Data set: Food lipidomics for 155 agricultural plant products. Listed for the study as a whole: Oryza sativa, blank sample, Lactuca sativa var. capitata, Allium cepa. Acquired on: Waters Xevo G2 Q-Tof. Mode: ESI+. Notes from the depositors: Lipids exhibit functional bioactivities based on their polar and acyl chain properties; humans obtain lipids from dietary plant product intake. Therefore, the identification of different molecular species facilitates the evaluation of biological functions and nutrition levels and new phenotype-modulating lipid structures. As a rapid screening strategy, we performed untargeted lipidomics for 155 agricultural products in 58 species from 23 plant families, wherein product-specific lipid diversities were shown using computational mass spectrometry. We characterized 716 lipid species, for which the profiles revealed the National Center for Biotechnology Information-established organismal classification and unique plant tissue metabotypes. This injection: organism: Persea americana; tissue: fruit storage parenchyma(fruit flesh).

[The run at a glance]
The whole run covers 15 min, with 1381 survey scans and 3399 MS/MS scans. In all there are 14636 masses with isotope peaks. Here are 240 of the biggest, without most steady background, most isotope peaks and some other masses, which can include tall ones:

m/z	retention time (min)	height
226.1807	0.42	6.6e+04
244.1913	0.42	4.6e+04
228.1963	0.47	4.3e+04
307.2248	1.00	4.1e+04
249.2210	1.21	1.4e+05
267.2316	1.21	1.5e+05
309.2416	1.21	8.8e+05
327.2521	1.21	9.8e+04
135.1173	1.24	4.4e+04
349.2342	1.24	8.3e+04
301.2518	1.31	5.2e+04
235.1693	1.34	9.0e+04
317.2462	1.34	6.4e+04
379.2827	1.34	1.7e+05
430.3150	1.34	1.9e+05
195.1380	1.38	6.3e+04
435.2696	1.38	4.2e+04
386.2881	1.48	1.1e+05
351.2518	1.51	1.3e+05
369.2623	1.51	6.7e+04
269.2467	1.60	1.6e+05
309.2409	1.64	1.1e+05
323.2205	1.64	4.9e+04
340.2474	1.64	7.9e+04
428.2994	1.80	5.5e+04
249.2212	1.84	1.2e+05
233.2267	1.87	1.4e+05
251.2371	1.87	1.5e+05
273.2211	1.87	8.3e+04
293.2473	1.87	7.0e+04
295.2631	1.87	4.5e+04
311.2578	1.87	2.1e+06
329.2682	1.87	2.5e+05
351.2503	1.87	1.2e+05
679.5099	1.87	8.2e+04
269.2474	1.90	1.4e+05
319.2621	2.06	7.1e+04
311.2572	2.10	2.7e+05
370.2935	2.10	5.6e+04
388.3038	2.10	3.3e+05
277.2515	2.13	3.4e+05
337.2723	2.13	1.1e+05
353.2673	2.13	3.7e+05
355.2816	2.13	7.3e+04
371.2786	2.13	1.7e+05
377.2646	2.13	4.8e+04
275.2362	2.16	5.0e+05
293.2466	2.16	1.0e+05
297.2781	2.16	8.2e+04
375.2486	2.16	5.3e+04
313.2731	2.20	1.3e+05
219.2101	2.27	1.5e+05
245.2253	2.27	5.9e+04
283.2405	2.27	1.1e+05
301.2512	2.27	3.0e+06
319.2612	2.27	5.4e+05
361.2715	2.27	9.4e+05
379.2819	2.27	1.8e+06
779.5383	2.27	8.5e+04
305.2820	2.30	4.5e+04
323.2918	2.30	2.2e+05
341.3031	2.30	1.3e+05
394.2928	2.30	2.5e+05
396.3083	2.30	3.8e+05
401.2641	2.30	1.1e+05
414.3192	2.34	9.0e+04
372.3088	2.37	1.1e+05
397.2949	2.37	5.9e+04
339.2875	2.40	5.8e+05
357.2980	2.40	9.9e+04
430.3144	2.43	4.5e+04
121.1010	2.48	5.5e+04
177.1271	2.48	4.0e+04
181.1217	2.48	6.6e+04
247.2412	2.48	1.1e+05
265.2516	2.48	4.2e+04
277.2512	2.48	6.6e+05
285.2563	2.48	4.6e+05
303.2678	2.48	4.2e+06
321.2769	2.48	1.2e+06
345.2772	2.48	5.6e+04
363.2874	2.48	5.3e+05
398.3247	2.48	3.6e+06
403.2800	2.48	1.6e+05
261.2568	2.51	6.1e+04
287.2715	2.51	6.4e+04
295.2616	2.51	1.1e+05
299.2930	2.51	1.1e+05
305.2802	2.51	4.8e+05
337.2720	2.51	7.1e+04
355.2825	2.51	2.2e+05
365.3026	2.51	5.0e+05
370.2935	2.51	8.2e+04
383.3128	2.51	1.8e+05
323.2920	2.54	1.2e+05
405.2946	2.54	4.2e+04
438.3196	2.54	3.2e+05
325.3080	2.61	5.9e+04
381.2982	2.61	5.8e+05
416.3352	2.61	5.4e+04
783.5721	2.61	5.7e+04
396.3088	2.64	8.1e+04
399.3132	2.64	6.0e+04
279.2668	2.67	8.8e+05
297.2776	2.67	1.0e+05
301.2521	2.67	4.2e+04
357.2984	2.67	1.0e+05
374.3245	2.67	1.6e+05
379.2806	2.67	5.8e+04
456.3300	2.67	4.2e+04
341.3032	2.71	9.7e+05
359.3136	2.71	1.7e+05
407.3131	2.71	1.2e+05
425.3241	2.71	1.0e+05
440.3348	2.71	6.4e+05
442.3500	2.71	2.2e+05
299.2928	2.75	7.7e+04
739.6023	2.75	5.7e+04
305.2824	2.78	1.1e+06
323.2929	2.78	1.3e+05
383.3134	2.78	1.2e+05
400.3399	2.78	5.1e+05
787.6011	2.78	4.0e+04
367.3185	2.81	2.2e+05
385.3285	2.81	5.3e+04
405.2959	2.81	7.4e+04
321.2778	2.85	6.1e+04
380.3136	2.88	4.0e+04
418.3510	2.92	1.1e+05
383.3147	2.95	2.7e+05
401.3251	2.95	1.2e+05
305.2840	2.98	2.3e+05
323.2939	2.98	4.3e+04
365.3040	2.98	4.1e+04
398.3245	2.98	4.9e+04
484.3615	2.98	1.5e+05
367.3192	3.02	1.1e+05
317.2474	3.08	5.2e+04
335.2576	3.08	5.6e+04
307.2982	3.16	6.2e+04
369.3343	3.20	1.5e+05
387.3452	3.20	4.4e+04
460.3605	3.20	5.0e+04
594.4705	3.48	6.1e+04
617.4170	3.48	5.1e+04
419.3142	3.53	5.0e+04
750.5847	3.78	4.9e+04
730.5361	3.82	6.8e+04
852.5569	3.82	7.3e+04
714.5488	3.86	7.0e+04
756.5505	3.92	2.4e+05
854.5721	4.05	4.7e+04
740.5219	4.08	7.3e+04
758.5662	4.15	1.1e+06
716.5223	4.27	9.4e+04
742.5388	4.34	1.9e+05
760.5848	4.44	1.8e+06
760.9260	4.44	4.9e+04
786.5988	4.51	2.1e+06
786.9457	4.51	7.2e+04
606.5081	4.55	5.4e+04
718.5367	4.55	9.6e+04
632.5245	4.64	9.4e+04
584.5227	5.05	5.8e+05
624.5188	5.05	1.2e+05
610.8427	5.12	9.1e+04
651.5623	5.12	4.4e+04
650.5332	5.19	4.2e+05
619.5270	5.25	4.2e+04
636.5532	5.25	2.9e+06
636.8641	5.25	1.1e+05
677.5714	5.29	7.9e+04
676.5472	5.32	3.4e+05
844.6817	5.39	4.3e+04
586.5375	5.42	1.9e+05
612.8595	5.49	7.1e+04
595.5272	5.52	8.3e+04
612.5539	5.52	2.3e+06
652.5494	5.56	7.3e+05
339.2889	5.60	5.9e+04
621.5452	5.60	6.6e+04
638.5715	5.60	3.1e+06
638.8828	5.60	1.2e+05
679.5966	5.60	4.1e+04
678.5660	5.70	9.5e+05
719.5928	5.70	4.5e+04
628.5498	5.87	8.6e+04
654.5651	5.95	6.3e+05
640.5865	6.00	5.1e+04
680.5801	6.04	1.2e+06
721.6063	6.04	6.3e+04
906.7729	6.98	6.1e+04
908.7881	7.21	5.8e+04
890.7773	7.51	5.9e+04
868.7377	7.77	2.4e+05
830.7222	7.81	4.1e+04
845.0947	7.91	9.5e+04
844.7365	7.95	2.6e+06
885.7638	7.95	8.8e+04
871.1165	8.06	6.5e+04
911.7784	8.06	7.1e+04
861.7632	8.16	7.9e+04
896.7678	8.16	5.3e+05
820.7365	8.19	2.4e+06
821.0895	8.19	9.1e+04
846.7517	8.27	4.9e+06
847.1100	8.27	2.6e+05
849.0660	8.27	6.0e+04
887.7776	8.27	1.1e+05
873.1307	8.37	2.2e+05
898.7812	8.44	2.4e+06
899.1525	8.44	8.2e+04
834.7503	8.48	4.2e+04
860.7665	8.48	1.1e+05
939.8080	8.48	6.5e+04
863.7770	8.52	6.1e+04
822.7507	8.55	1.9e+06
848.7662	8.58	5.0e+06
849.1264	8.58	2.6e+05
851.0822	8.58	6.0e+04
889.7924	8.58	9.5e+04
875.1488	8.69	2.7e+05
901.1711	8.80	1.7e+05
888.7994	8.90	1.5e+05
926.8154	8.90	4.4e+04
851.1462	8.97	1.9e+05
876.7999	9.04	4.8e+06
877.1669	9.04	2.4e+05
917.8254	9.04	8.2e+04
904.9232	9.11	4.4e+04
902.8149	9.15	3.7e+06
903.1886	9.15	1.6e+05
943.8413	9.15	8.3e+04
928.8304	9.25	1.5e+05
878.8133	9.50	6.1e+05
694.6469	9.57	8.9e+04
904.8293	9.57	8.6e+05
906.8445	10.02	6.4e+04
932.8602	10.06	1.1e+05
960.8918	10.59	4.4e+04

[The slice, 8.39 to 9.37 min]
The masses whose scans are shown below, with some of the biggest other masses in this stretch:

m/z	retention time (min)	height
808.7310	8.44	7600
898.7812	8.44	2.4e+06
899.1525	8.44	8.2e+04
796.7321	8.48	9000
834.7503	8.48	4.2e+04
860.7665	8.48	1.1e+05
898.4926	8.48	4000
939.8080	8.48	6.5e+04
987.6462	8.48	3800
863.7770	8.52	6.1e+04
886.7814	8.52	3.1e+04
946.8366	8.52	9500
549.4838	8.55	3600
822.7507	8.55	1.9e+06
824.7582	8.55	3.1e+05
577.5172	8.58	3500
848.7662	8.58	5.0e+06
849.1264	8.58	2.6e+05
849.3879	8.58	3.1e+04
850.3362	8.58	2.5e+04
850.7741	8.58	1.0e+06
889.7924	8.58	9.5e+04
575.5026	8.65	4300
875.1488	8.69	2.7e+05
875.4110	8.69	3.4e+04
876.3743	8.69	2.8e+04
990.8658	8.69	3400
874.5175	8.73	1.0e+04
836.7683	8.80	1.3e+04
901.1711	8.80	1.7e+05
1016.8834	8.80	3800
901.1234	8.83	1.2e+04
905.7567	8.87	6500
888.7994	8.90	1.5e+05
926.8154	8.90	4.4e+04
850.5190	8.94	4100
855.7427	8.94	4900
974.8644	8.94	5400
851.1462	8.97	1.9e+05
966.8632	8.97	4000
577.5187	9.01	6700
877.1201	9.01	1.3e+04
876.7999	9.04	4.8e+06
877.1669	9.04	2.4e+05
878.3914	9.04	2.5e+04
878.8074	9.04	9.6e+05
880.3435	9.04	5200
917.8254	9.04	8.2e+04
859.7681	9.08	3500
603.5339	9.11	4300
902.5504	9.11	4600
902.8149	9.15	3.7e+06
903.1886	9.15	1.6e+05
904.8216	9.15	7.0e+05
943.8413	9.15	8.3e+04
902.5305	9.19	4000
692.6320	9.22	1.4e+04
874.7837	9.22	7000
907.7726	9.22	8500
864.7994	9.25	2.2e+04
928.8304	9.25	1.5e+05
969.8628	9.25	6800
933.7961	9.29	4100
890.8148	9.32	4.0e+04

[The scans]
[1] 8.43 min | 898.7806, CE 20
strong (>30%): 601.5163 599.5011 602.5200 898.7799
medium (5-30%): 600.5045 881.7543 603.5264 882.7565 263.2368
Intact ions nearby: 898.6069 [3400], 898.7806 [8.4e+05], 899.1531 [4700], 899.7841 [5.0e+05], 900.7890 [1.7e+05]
Level 3: TG 54:5 | C57H100O6 | [M+NH4]+.
Peak formulas, by exact mass:
  m/z 263.2368 C18H31O+
  m/z 599.5011 C39H67O4+
  m/z 601.5163 C39H69O4+
  m/z 881.7543 C57H101O6+ (NH3 lost)
  m/z 882.7565 C56H100NO6+ (CH4 lost)
  m/z 898.7799 precursor

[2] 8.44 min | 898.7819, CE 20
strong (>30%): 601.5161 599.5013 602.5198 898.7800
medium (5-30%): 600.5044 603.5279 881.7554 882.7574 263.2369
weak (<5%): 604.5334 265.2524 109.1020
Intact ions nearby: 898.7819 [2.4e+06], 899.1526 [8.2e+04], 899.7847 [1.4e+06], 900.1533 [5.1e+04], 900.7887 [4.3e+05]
Level 3: TG 54:5 | C57H100O6 | [M+NH4]+.
Peak formulas, by exact mass:
  m/z 109.1020 C8H13+
  m/z 263.2369 C18H31O+
  m/z 265.2524 C18H33O+
  m/z 599.5013 C39H67O4+
  m/z 601.5161 C39H69O4+
  m/z 881.7554 C57H101O6+ (NH3 lost)
  m/z 882.7574 C56H100NO6+ (CH4 lost)
  m/z 898.7800 precursor

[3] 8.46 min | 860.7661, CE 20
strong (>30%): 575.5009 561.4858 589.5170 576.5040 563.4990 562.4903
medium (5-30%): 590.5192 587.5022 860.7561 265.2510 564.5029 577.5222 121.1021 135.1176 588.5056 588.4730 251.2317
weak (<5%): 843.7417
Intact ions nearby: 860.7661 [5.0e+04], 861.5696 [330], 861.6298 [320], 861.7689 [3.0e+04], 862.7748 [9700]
[M+NH4]+ of TG 51:3, C54H98O6 (rule-based lipid annotation).
Peak formulas, by exact mass:
  m/z 265.2510 C18H33O+
  m/z 561.4858 C36H65O4+
  m/z 575.5009 C37H67O4+
  m/z 577.5222 C37H69O4+
  m/z 587.5022 C38H67O4+
  m/z 589.5170 C38H69O4+
  m/z 843.7417 C54H99O6+ (NH3 lost)

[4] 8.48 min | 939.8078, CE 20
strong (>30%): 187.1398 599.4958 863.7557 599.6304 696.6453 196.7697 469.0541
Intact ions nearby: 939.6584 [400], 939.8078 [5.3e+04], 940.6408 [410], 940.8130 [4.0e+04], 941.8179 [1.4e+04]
The ion is C59H107N2O6+. Another ion of the same compound would help confirm this.

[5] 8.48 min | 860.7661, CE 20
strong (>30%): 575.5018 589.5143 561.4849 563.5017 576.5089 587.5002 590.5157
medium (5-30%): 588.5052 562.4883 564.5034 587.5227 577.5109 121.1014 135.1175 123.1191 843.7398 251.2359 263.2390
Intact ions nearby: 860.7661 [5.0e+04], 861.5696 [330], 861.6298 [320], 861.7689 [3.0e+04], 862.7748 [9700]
The ion is C54H102NO6+. Confidence 0.99. Class: Glycerolipids.
Peak formulas, by exact mass:
  m/z 251.2359 C17H31O+
  m/z 561.4849 C36H65O4+
  m/z 563.5017 C36H67O4+
  m/z 575.5018 C37H67O4+
  m/z 576.5089 C37H68O4+•
  m/z 587.5002 C38H67O4+
  m/z 587.5227 C35H71O6+
  m/z 843.7398 C54H99O6+ (NH3 lost)

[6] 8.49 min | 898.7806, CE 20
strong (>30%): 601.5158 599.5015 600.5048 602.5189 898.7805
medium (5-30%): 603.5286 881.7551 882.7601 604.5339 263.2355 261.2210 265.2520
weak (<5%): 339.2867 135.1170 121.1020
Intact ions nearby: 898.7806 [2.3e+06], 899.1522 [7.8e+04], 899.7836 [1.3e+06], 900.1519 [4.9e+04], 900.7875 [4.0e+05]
Lipid: TG 54:5 (C57H100O6, [M+NH4]+).
Peak formulas, by exact mass:
  m/z 261.2210 C18H29O+
  m/z 263.2355 C18H31O+
  m/z 265.2520 C18H33O+
  m/z 599.5015 C39H67O4+
  m/z 601.5158 C39H69O4+
  m/z 881.7551 C57H101O6+ (NH3 lost)
  m/z 882.7601 C56H100NO6+ (CH4 lost)
  m/z 898.7805 precursor

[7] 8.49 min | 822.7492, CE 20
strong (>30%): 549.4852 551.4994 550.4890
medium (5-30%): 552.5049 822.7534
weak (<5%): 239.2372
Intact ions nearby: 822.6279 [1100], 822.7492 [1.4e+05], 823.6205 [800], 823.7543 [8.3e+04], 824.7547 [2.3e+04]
[M+NH4]+ of TG 48:1, C51H96O6 (rule-based lipid annotation).
Peak formulas, by exact mass:
  m/z 239.2372 C16H31O+
  m/z 549.4852 C35H65O4+
  m/z 822.7534 precursor

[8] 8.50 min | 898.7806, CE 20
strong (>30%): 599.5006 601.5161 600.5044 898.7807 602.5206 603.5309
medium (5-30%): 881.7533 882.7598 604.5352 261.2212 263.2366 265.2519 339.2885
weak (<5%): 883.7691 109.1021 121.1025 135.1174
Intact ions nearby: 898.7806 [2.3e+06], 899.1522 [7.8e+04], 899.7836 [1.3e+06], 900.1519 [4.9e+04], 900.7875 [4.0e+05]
Lipid: TG 54:5 (C57H100O6, [M+NH4]+). Sum composition; the individual chains are not resolved.
Peak formulas, by exact mass:
  m/z 109.1021 C8H13+
  m/z 261.2212 C18H29O+
  m/z 263.2366 C18H31O+
  m/z 265.2519 C18H33O+
  m/z 339.2885 C21H39O3+
  m/z 599.5006 C39H67O4+
  m/z 601.5161 C39H69O4+
  m/z 603.5309 C39H71O4+
  m/z 882.7598 C56H100NO6+ (CH4 lost)
  m/z 898.7807 precursor

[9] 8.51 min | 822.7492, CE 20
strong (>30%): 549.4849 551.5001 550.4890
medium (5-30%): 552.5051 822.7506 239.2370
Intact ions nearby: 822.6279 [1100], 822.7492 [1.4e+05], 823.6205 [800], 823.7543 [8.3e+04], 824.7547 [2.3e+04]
Level 3: TG 48:1 | C51H96O6 | [M+NH4]+.
Peak formulas, by exact mass:
  m/z 239.2370 C16H31O+
  m/z 549.4849 C35H65O4+
  m/z 551.5001 C35H67O4+
  m/z 822.7506 precursor

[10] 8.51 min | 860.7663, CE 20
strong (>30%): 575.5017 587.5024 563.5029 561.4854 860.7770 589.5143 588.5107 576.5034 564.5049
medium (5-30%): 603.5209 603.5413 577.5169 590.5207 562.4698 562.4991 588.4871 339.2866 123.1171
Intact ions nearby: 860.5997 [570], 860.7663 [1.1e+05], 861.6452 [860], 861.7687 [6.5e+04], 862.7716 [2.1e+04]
The ion is C54H102NO6+. Confidence 1.00. Class: Glycerolipids.
Peak formulas, by exact mass:
  m/z 561.4854 C36H65O4+
  m/z 562.4991 C36H66O4+•
  m/z 563.5029 C36H67O4+
  m/z 575.5017 C37H67O4+
  m/z 577.5169 C37H69O4+
  m/z 587.5024 C38H67O4+
  m/z 588.5107 C38H68O4+•
  m/z 603.5209 C38H69NO4+•
  m/z 860.7770 precursor

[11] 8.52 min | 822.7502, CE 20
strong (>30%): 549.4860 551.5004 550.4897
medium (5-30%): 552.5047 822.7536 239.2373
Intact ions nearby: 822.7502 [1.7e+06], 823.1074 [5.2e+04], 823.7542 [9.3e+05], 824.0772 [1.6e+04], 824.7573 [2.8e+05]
Lipid: TG 48:1 (C51H96O6, [M+NH4]+).
Peak formulas, by exact mass:
  m/z 239.2373 C16H31O+
  m/z 549.4860 C35H65O4+
  m/z 551.5004 C35H67O4+
  m/z 822.7536 precursor

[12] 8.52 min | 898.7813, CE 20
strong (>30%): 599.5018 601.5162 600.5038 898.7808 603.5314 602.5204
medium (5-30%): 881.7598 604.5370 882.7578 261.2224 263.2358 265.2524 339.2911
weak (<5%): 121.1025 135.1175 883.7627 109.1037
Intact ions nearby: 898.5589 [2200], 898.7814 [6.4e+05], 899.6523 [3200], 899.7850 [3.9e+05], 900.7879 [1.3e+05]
Level 3: TG 54:5 | C57H100O6 | [M+NH4]+.
Peak formulas, by exact mass:
  m/z 261.2224 C18H29O+
  m/z 263.2358 C18H31O+
  m/z 265.2524 C18H33O+
  m/z 339.2911 C21H39O3+
  m/z 599.5018 C39H67O4+
  m/z 601.5162 C39H69O4+
  m/z 603.5314 C39H71O4+
  m/z 881.7598 C57H101O6+ (NH3 lost)
  m/z 882.7578 C56H100NO6+ (CH4 lost)
  m/z 898.7808 precursor

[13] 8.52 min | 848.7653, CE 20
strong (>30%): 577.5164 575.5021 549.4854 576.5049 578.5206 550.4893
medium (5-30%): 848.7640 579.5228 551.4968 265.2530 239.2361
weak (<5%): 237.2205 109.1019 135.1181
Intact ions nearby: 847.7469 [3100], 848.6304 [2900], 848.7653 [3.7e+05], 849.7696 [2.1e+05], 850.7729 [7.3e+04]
Level 3: TG 50:2 | C53H98O6 | [M+NH4]+.
Peak formulas, by exact mass:
  m/z 109.1019 C8H13+
  m/z 237.2205 C16H29O+
  m/z 239.2361 C16H31O+
  m/z 265.2530 C18H33O+
  m/z 549.4854 C35H65O4+
  m/z 575.5021 C37H67O4+
  m/z 577.5164 C37H69O4+
  m/z 848.7640 precursor

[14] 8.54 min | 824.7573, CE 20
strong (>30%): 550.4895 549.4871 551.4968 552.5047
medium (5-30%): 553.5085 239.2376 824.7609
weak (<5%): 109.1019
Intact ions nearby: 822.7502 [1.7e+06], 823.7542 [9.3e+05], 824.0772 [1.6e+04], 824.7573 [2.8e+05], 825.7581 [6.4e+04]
The ion is C51H100NO6+. What was isolated is the M+2 isotope of that ion.

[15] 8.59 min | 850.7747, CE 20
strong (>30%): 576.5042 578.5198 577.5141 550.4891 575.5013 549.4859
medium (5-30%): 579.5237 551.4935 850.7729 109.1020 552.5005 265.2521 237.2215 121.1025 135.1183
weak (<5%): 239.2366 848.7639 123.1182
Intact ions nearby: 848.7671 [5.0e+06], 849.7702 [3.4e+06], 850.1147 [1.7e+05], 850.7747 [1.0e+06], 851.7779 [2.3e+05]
The ion is C53H102NO6+. What was isolated is the M+2 isotope of that ion.

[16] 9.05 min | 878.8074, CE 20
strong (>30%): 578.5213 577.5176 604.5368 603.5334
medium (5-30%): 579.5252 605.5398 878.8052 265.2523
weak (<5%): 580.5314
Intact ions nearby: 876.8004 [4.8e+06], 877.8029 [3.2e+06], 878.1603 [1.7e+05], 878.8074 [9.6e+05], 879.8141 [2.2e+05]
The ion is C55H106NO6+. What was isolated is the M+2 isotope of that ion.

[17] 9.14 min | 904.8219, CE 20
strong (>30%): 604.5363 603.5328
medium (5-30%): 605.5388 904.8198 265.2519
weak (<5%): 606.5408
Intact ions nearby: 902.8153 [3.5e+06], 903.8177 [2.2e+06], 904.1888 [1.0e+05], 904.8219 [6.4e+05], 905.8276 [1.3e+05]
The ion is C57H108NO6+. What was isolated is the M+2 isotope of that ion.

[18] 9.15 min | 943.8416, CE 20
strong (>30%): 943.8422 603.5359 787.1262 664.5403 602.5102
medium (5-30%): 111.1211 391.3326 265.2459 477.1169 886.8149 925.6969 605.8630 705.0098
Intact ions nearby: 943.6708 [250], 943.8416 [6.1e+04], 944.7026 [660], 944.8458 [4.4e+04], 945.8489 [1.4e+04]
The ion is C59H111N2O6+. Another ion of the same compound would help confirm this.

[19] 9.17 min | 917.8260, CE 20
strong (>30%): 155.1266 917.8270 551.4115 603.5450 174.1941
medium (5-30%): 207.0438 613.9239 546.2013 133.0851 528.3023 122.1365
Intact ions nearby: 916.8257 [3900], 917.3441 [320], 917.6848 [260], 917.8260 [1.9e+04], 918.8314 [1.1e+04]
The ion is C57H109N2O6+. Another ion of the same compound would help confirm this.

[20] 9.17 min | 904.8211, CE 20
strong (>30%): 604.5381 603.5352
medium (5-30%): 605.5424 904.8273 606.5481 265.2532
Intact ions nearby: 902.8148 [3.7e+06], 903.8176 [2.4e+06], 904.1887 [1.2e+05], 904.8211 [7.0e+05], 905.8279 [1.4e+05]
The ion is C57H108NO6+. What was isolated is the M+2 isotope of that ion.

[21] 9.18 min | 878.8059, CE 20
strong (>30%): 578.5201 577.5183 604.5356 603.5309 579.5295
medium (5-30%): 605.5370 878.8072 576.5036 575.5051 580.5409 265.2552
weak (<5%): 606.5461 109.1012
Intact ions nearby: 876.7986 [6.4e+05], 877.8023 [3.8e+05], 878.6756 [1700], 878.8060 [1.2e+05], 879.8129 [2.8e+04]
The ion is C55H106NO6+. What was isolated is the M+2 isotope of that ion.

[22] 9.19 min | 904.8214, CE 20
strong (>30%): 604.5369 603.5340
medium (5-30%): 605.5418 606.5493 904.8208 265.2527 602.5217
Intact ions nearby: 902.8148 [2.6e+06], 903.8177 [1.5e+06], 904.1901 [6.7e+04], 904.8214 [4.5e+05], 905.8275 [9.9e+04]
The ion is C57H108NO6+. What was isolated is the M+2 isotope of that ion.

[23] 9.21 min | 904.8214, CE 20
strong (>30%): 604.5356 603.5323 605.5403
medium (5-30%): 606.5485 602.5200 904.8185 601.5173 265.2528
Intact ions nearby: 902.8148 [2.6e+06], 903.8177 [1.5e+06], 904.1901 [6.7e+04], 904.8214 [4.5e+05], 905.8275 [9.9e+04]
The ion is C57H108NO6+. What was isolated is the M+2 isotope of that ion.

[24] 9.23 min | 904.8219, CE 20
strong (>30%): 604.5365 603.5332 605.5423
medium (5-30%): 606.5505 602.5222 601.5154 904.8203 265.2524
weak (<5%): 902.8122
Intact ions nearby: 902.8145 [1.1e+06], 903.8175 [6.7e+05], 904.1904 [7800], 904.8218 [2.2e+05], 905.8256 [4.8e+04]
The ion is C57H108NO6+. What was isolated is the M+2 isotope of that ion.

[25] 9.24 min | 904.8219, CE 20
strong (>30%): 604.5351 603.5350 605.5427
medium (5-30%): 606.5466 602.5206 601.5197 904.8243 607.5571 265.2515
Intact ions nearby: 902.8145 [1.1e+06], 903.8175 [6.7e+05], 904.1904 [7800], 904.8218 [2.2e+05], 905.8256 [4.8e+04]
The ion is C57H108NO6+. What was isolated is the M+2 isotope of that ion.

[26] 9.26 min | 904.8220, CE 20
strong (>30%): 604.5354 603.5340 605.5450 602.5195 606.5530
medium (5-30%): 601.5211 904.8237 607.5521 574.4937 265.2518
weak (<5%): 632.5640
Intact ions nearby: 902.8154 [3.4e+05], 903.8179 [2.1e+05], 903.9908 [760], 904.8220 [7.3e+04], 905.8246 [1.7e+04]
The ion is C57H108NO6+. What was isolated is the M+2 isotope of that ion.

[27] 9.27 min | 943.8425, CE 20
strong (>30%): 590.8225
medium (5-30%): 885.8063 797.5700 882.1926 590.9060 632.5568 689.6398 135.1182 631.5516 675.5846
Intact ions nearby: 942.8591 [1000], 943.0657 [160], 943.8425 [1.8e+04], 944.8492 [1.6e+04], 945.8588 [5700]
The ion is C59H111N2O6+. Another ion of the same compound would help confirm this.

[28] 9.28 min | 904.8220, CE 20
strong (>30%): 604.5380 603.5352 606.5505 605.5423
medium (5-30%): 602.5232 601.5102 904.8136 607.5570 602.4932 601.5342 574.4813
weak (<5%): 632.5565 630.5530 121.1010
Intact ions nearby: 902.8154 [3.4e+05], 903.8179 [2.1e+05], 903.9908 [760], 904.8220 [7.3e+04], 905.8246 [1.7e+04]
The ion is C57H108NO6+. What was isolated is the M+2 isotope of that ion.

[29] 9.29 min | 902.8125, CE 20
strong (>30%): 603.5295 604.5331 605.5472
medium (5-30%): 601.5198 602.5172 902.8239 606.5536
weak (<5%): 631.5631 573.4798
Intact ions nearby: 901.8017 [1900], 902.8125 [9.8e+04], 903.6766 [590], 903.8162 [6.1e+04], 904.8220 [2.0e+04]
The ion is C57H108NO6+. Confidence 1.00. Class: Glycerolipids.
Peak formulas, by exact mass:
  m/z 601.5198 C39H69O4+
  m/z 602.5172 C38H68NO4+
  m/z 605.5472 C39H73O4+
  m/z 631.5631 C41H75O4+
  m/z 902.8239 precursor

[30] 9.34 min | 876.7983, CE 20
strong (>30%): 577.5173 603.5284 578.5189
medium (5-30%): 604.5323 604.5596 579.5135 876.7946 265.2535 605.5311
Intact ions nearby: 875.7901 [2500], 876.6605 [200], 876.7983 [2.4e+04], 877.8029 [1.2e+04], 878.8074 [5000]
Ion formula probably C55H106NO6+.
Peak formulas, by exact mass:
  m/z 265.2535 C18H33O+
  m/z 577.5173 C37H69O4+
  m/z 876.7946 precursor

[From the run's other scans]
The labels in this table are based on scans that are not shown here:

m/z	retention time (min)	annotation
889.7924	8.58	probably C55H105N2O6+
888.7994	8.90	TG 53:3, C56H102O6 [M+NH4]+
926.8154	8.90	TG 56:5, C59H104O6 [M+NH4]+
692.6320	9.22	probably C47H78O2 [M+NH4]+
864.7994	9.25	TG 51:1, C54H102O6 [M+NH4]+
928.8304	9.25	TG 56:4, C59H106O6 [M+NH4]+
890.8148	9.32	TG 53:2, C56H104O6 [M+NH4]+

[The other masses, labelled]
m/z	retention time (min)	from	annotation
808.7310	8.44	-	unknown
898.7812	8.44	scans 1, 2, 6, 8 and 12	TG 54:5, C57H100O6 [M+NH4]+
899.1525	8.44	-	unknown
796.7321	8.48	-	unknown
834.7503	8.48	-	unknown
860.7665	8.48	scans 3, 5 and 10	TG 51:3, C54H98O6 [M+NH4]+
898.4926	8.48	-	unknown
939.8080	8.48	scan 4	probably C59H107N2O6+
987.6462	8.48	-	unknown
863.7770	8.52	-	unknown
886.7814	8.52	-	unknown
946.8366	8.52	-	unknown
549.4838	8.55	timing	probably an in-source fragment of the molecule that gives 848.7662 (TG 50:2)
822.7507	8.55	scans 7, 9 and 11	TG 48:1, C51H96O6 [M+NH4]+
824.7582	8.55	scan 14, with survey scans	probably an isotope peak of 822.7507
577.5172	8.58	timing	probably an in-source fragment of the molecule that gives 848.7662 (TG 50:2)
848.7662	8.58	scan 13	TG 50:2, C53H98O6 [M+NH4]+
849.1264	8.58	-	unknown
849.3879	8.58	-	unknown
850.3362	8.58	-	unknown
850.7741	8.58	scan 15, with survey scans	probably an isotope peak of 848.7662
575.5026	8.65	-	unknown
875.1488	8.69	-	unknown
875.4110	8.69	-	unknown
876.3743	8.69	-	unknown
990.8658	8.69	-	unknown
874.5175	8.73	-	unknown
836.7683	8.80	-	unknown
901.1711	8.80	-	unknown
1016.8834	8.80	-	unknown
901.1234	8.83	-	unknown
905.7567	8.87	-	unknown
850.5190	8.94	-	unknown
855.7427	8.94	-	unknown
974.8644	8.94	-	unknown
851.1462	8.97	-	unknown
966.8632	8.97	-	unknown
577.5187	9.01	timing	probably an in-source fragment of the molecule that gives 876.7999 (tentatively C55H106NO6+)
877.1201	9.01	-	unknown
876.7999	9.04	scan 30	tentatively C55H106NO6+
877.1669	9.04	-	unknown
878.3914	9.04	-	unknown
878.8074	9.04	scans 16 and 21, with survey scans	probably an isotope peak of 876.7999
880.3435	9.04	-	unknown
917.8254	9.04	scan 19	probably C57H109N2O6+
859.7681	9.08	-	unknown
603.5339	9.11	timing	probably an in-source fragment of the molecule that gives 943.8413 (C59H111N2O6+)
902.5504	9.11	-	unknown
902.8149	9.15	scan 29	C57H108NO6+
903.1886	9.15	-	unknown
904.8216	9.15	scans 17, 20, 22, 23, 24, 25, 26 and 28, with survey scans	probably an isotope peak of 902.8149
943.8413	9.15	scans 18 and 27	probably C59H111N2O6+
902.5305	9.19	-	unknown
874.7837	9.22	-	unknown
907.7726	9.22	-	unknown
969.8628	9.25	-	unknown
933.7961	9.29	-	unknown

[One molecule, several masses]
- At 8.58 min, 3 masses probably come from one molecule, TG 50:2 (C53H98O6): 848.7662 [M+NH4]+, 549.4838 fragment and 577.5172 fragment.